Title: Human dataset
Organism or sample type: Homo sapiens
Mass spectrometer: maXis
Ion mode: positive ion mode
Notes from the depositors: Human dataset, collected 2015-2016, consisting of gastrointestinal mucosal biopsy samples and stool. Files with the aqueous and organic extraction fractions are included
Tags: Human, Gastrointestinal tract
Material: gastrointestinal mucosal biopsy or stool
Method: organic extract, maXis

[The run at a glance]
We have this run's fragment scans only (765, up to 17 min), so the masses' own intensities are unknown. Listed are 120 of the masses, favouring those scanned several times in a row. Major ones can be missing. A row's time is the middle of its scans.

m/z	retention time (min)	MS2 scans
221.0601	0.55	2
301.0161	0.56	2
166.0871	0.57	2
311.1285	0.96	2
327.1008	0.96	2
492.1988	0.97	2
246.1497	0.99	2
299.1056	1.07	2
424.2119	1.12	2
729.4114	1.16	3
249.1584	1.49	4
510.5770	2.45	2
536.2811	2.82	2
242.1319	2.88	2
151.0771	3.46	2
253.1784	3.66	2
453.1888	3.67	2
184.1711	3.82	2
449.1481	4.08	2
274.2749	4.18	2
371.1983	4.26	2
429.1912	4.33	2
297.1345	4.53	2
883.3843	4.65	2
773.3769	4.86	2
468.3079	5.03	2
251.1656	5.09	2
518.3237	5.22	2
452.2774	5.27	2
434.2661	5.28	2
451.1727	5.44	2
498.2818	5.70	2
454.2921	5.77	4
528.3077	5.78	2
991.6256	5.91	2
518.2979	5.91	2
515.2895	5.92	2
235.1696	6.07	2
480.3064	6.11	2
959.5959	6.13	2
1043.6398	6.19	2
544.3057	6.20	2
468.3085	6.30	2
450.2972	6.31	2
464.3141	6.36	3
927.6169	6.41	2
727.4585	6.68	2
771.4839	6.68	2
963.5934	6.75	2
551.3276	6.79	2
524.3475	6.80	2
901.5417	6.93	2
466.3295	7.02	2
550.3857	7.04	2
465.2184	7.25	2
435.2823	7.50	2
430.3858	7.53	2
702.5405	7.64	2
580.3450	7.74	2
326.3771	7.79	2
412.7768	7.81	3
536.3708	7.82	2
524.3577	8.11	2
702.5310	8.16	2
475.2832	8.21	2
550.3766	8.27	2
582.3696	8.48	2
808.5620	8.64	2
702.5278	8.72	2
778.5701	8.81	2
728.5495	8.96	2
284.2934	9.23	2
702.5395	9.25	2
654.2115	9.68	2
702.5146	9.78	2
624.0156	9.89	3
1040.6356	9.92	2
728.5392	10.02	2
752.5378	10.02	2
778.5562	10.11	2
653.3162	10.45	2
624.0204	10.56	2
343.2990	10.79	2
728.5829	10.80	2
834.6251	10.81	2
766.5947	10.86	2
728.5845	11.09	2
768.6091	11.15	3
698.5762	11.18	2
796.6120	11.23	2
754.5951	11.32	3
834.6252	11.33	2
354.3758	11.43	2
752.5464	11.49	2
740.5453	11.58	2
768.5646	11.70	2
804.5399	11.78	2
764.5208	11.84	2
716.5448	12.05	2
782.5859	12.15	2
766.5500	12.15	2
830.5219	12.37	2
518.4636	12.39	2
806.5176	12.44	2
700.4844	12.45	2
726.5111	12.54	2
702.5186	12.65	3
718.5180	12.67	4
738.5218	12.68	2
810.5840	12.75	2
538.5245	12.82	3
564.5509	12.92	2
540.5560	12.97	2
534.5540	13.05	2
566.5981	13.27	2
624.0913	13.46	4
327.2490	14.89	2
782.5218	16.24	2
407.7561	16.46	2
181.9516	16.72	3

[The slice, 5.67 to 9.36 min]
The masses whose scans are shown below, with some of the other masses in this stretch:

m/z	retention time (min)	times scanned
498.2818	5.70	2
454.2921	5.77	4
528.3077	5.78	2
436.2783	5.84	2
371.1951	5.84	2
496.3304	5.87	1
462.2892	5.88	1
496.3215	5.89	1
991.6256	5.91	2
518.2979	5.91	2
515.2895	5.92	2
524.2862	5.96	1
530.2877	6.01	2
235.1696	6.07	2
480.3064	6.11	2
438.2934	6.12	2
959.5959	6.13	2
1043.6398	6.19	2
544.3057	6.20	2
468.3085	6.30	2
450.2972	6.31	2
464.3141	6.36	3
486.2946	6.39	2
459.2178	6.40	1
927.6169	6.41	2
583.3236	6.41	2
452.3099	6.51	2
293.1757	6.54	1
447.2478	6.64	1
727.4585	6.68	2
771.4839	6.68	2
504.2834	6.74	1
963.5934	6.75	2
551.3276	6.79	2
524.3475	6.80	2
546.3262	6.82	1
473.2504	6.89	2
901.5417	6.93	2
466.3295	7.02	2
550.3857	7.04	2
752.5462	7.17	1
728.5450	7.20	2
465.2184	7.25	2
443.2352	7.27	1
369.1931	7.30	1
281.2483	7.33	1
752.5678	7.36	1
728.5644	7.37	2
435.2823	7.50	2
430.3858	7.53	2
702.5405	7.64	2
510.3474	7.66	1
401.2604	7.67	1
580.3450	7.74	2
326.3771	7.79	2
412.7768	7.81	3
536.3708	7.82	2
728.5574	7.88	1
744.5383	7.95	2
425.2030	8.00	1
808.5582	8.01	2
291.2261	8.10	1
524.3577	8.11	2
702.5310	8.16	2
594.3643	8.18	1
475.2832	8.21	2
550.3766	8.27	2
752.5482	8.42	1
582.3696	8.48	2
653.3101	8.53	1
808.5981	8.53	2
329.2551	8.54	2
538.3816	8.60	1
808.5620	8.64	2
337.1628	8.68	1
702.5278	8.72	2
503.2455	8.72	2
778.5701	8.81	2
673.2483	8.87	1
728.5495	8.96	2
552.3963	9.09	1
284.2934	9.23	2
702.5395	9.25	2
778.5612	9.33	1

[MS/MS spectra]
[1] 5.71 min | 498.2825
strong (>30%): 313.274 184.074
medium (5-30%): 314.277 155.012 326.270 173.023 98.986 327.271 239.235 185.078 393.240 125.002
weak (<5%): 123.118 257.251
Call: A weak lead: LPS 16:0, C22H44NO9P, [M+H]+. (p = 0.56).
Annotated peaks:
  m/z 239.235 C16H31O+
  m/z 313.274 C19H37O3+
  m/z 326.270 C19H36NO3+
  m/z 393.240 C19H38O6P+

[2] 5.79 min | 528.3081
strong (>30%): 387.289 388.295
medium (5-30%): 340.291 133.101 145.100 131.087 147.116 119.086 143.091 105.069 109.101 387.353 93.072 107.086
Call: Ion formula probably C27H47NO7P+. (p = 0.80).
Annotated peaks:
  m/z 105.069 C8H9+
  m/z 107.086 C8H11+
  m/z 109.101 C8H13+
  m/z 119.086 C9H11+
  m/z 133.101 C10H13+
  m/z 145.100 C11H13+
  m/z 147.116 C11H15+
  m/z 387.289 C25H39O3+

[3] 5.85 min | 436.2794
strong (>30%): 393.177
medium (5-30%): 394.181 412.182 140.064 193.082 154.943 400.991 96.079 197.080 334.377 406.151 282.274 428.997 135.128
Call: Ion formula probably C21H43NO6P+. A better scan would help confirm this. Some main peaks are unassigned, so the spectrum may be mixed.

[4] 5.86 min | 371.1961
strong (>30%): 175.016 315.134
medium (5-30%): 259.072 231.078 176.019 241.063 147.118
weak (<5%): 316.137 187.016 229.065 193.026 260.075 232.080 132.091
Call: C19H32O5P+; most likely C19H31O5P as [M+H]+. No structure assigned. (p = 0.75).
Possible structures for C19H31O5P [M+H]+ (probability):
  CC1(CO)COP(=O)(Oc2ccc(C(C)(C)C)cc2C(C)(C)C)OC1 (in silico), p=0.15
  none of these, p=0.85
Annotated peaks:
  m/z 147.118 C11H15+
  m/z 231.078 C10H16O4P+
  m/z 241.063 C11H14O4P+
  m/z 259.072 C11H16O5P+
  m/z 315.134 C15H24O5P+ loss of C4H8

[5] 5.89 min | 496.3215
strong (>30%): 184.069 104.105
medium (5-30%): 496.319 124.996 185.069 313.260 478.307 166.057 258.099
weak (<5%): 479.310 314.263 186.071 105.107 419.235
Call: Ion formula probably C27H46NO7+. This spectrum alone may not be enough to confirm it. Some main peaks are unassigned, so the spectrum may be mixed.

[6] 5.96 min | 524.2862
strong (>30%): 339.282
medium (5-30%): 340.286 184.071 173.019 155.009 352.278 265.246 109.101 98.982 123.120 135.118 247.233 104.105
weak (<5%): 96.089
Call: Small ions: 135.118 C10H15+, 109.101 C8H13+. No confident formula. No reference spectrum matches.

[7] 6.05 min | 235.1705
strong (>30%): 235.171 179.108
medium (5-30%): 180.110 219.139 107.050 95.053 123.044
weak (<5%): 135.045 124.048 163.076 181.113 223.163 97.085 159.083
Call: Ion formula C15H23O2+; adduct and structure open. A better scan would help confirm this.

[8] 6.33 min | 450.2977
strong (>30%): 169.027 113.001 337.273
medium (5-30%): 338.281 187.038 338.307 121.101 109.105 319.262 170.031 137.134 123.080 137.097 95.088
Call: Ion formula probably C22H45NO6P+. Another ion of the same compound would help confirm this. (p = 0.53).
Annotated peaks:
  m/z 113.001 CH6O4P+
  m/z 121.101 C9H13+
  m/z 123.080 C8H11O+
  m/z 319.262 C21H35O2+
  m/z 337.273 C21H37O3+
  m/z 338.281 C17H41NO3P+
  m/z 338.307 C21H40NO2+

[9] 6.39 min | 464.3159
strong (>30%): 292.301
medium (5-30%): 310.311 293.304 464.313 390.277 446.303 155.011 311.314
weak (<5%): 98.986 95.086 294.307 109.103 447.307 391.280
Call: C23H46NO6P, seen as [M+H]+: LPE O-18:2.
Annotated peaks:
  m/z 292.301 C20H38N+
  m/z 310.311 C20H40NO+
  m/z 390.277 C20H41NO4P+ loss of C3H6O2
  m/z 446.303 C23H45NO5P+ loss of H2O
  m/z 464.313 precursor

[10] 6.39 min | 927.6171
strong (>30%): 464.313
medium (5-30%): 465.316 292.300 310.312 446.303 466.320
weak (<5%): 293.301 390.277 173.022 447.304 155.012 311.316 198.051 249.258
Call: Comes out with scan 9, and together they fit one molecule, C23H46NO6P, as [M+H]+ there and [2M+H]+ here. That would make the ion C46H93N2O12P2+.
Annotated peaks:
  m/z 292.300 C20H38N+
  m/z 310.312 C20H40NO+

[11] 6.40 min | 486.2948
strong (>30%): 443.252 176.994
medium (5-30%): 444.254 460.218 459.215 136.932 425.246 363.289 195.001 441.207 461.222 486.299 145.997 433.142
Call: Appears at about the same time as scan 9, and the two masses fit one molecule, C23H46NO6P, as [M+H]+ there and [M+Na]+ here. A weak lead: LPE O-18:2, C23H46NO6P, [M+Na]+.

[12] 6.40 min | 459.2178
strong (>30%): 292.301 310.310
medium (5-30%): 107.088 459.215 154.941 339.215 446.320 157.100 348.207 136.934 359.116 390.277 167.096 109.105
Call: No confident formula. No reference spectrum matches.

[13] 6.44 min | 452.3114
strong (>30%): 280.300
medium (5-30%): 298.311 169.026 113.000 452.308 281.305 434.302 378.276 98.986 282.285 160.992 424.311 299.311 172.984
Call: Ion formula probably C22H47NO6P+. (p = 0.89).
Annotated peaks:
  m/z 113.000 CH6O4P+
  m/z 169.026 C4H10O5P+
  m/z 280.300 C19H38N+
  m/z 298.311 C19H40NO+
  m/z 378.276 C19H41NO4P+ loss of C3H6O2
  m/z 434.302 C22H45NO5P+ loss of H2O
  m/z 452.308 precursor

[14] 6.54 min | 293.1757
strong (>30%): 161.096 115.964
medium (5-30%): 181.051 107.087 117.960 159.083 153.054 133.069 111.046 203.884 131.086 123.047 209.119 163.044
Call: Ion formula C17H25O4+; adduct and structure open. A better scan would help confirm this.

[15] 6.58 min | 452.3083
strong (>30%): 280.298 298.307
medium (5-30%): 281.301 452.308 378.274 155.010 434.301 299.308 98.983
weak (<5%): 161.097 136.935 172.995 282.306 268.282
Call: A weak lead: LPE O-17:1, C22H46NO6P, [M+H]+. A better scan would help confirm this. (p = 0.69).
Annotated peaks:
  m/z 98.983 H4O4P+
  m/z 155.010 C3H8O5P+
  m/z 161.097 C11H13O+
  m/z 280.298 C19H38N+
  m/z 298.307 C19H40NO+
  m/z 378.274 C19H41NO4P+ loss of C3H6O2
  m/z 434.301 C22H45NO5P+ loss of H2O
  m/z 452.308 precursor

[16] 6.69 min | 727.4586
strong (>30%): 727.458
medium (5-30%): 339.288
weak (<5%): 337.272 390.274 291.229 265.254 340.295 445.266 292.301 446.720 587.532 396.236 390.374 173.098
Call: Tentatively CCCCCCCCCc1ccc(OCCOCCOCCOCCOCCOCCOCCOCCOCCOCCOCCO)cc1 (C37H68O12, [M+Na]+). Another ion of the same compound would help confirm this. (p = 0.56).
Annotated peaks:
  m/z 265.254 C18H33O+
  m/z 445.266 C19H41O11+
  m/z 727.458 precursor

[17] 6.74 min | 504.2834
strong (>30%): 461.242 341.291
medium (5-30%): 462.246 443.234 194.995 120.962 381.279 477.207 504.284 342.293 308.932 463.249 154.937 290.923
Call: Tentative formulas, best first: C23H48KNO6P+, score 0.10. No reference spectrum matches.

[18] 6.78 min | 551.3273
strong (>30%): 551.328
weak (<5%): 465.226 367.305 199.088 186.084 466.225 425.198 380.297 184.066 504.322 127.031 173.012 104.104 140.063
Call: Ion formula probably C34H48O4P+. This spectrum alone may not be enough to confirm it.

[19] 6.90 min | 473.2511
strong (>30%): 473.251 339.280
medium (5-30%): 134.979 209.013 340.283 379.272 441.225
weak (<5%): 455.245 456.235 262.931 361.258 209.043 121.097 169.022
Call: Neutral losses: CH4O to 441.225. No confident formula. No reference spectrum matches.

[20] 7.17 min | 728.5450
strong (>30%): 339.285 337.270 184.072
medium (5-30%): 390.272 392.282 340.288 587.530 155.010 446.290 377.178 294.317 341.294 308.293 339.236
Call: Neutral losses: C2H8NO4P to 587.530. No confident formula. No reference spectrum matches.

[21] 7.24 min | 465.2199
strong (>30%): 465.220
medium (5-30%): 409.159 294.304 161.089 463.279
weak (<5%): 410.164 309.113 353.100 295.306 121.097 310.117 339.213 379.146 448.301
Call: Neutral losses: C4H8 to 409.159. No confident formula. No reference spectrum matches.

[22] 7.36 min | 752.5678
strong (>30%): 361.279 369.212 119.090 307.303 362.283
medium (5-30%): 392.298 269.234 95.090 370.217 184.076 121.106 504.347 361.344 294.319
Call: No confident formula. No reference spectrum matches.

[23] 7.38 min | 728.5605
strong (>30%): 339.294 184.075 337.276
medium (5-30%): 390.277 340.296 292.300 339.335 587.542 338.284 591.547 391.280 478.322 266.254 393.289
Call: Ion formula probably C41H79NO7P+. (p = 0.83). Likely class: Glycerophospholipids.
Annotated peaks:
  m/z 292.300 C20H38N+
  m/z 587.542 C39H71O3+
  m/z 591.547 C35H76O4P+

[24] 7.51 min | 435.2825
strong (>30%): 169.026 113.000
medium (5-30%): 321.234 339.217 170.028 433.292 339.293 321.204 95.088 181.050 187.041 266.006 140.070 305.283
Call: Ion formula probably C22H44O6P+. A better scan would help confirm this. (p = 0.57).
Annotated peaks:
  m/z 113.000 CH6O4P+
  m/z 169.026 C4H10O5P+
  m/z 305.283 C21H37O+

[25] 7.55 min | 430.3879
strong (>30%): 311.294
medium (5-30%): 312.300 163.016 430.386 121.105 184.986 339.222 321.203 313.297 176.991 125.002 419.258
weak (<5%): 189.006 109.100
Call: Ion formula probably C25H52NO4+. (p = 0.80).
Annotated peaks:
  m/z 109.100 C8H13+
  m/z 311.294 C20H39O2+
  m/z 430.386 precursor

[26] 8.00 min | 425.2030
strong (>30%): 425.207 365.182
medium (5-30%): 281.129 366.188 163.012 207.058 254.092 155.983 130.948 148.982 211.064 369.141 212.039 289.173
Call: Neutral losses: C4H8 to 369.141, C2H4O2 to 365.182. No confident formula. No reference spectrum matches.

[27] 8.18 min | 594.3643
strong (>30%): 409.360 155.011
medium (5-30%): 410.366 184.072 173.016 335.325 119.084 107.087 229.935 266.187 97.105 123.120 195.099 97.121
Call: Small ions: 107.087 C8H11+. No confident formula. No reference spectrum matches.

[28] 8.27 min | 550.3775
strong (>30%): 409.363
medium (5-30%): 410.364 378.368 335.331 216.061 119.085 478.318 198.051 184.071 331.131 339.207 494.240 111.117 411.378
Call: Small ions: 119.085 C9H11+, 111.117 C8H15+. No confident formula. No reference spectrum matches.

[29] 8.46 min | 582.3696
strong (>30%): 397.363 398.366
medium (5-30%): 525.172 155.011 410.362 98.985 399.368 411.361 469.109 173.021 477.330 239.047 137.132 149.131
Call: A weak lead: LPS 22:0, C28H56NO9P, [M+H]+. (p = 0.59).
Annotated peaks:
  m/z 98.985 H4O4P+
  m/z 137.132 C10H17+
  m/z 149.131 C11H17+
  m/z 155.011 C3H8O5P+
  m/z 173.021 C3H10O6P+
  m/z 397.363 C25H49O3+
  m/z 410.362 C25H48NO3+
  m/z 477.330 C25H50O6P+

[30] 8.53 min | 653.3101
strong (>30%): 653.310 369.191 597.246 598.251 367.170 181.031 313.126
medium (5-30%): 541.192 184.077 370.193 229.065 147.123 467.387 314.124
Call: Neutral losses: C4H8 to 597.246. Small ions: 147.123 C5H15N4O+. No confident formula. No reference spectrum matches.

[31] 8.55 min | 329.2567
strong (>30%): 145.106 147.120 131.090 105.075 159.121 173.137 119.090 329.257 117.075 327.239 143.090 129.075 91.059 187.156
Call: No confident formula. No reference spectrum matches.

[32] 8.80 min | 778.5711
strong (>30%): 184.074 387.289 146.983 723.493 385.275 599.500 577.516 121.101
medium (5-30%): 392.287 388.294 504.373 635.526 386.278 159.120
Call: Ion formula probably C45H81NO7P+. (p = 0.87).
Annotated peaks:
  m/z 121.101 C9H13+
  m/z 146.983 C4H4O4P+
  m/z 385.275 C25H37O3+
  m/z 387.289 C25H39O3+
  m/z 577.516 C37H69O4+
  m/z 599.500 C39H67O4+

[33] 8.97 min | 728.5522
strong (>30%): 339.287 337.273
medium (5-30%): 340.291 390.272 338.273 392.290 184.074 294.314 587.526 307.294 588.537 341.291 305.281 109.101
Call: Ion formula C41H79NO7P+; adduct and structure open. A better scan would help confirm this. (p = 0.94).
Annotated peaks:
  m/z 109.101 C8H13+
  m/z 294.314 C20H40N+
  m/z 305.281 C21H37O+
  m/z 337.273 C21H37O3+
  m/z 339.287 C21H39O3+
  m/z 392.290 C20H43NO4P+

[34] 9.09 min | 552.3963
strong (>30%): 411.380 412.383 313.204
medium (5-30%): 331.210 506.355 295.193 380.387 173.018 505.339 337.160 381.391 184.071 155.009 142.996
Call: Ion formula C28H59NO7P+; adduct and structure open. A better scan would help confirm this. (p = 0.96).
Annotated peaks:
  m/z 155.009 C3H8O5P+
  m/z 380.387 C25H50NO+
  m/z 411.380 C26H51O3+
  m/z 506.355 C26H53NO6P+ loss of C2H6O

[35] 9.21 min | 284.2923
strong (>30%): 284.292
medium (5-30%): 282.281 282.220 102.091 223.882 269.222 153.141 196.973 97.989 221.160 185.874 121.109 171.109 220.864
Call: Ion formula probably C18H38NO+. A better scan would help confirm this.

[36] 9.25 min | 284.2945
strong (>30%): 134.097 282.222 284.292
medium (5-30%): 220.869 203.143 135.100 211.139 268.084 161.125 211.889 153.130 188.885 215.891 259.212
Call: Ion formula probably C18H38NO+. Some main peaks are unassigned, so the spectrum may be mixed.

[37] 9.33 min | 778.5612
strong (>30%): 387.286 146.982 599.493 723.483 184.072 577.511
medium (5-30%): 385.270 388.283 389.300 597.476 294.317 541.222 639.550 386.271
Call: Ion formula probably C41H81NO10P+. This spectrum alone may not be enough to confirm it. (p = 0.58).
Annotated peaks:
  m/z 184.072 C5H15NO4P+
  m/z 294.317 C20H40N+
  m/z 387.286 C25H39O3+
  m/z 388.283 C24H38NO3+

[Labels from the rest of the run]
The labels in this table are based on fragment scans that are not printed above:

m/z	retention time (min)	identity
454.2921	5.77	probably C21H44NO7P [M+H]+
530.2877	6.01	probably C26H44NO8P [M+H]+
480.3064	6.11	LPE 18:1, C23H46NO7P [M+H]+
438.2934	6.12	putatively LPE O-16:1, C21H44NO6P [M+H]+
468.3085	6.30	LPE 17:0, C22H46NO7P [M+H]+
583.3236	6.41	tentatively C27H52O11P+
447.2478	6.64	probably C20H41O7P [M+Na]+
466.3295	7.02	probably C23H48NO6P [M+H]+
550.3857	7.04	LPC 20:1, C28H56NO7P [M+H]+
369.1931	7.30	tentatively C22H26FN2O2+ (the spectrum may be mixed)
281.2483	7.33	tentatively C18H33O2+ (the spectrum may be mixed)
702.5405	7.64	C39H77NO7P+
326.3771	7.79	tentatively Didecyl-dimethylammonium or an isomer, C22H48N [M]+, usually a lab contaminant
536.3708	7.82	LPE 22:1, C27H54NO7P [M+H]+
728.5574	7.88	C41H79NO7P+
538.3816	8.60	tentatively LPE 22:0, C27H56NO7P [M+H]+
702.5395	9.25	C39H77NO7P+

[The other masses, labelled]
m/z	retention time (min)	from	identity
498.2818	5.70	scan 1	tentatively LPS 16:0, C22H44NO9P [M+H]+
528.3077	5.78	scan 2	tentatively C27H47NO7P+
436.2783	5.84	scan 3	tentatively C21H43NO6P+ (the spectrum may be mixed)
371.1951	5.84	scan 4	probably C19H31O5P [M+H]+
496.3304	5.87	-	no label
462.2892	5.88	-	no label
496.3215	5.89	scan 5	tentatively C27H46NO7+ (the spectrum may be mixed)
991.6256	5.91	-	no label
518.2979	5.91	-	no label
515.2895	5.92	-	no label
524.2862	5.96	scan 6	no label
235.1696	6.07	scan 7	probably C15H23O2+
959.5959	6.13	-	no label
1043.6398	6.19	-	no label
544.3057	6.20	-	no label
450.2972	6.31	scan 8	tentatively C22H45NO6P+
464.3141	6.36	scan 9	putatively LPE O-18:2, C23H46NO6P [M+H]+
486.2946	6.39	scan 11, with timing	probably [M+Na]+ of the molecule that gives 464.3141 (putatively LPE O-18:2)
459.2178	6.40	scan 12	no label
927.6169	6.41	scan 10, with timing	probably [2M+H]+ of the molecule that gives 464.3141 (putatively LPE O-18:2)
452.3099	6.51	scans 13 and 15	tentatively LPE O-17:1, C22H46NO6P [M+H]+
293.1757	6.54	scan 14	probably C17H25O4+
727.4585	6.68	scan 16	tentatively CCCCCCCCCc1ccc(OCCOCCOCCOCCOCCOCCOCCOCCOCCOCCOCCO)cc1, C37H68O12 [M+Na]+, usually a lab contaminant
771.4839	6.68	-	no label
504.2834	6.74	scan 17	no label
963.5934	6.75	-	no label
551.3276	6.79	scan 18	tentatively C34H48O4P+
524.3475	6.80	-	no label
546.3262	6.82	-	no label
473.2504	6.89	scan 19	no label
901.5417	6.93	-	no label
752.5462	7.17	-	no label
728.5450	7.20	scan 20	no label
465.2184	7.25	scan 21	no label
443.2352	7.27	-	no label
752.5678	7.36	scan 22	no label
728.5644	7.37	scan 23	tentatively C41H79NO7P+
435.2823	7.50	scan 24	tentatively C22H44O6P+
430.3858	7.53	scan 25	tentatively C25H52NO4+
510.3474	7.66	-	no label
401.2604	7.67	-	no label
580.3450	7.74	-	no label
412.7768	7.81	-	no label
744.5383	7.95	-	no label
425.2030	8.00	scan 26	no label
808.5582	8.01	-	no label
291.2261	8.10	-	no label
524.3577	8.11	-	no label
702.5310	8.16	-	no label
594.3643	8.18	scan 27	no label
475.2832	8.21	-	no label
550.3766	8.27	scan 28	no label
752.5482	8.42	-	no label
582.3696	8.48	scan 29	tentatively LPS 22:0, C28H56NO9P [M+H]+
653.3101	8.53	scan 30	no label
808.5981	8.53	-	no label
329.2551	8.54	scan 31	no label
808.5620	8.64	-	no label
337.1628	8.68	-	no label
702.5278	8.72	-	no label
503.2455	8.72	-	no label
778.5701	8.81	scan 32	tentatively C45H81NO7P+
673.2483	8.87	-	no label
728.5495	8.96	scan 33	probably C41H79NO7P+
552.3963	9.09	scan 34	probably C28H59NO7P+
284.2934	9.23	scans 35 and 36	tentatively C18H38NO+
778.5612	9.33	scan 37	tentatively C41H81NO10P+

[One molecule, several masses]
- At 6.36 min, 3 masses probably come from one molecule, putatively LPE O-18:2 (C23H46NO6P): 464.3141 [M+H]+, 486.2946 [M+Na]+ and 927.6169 [2M+H]+.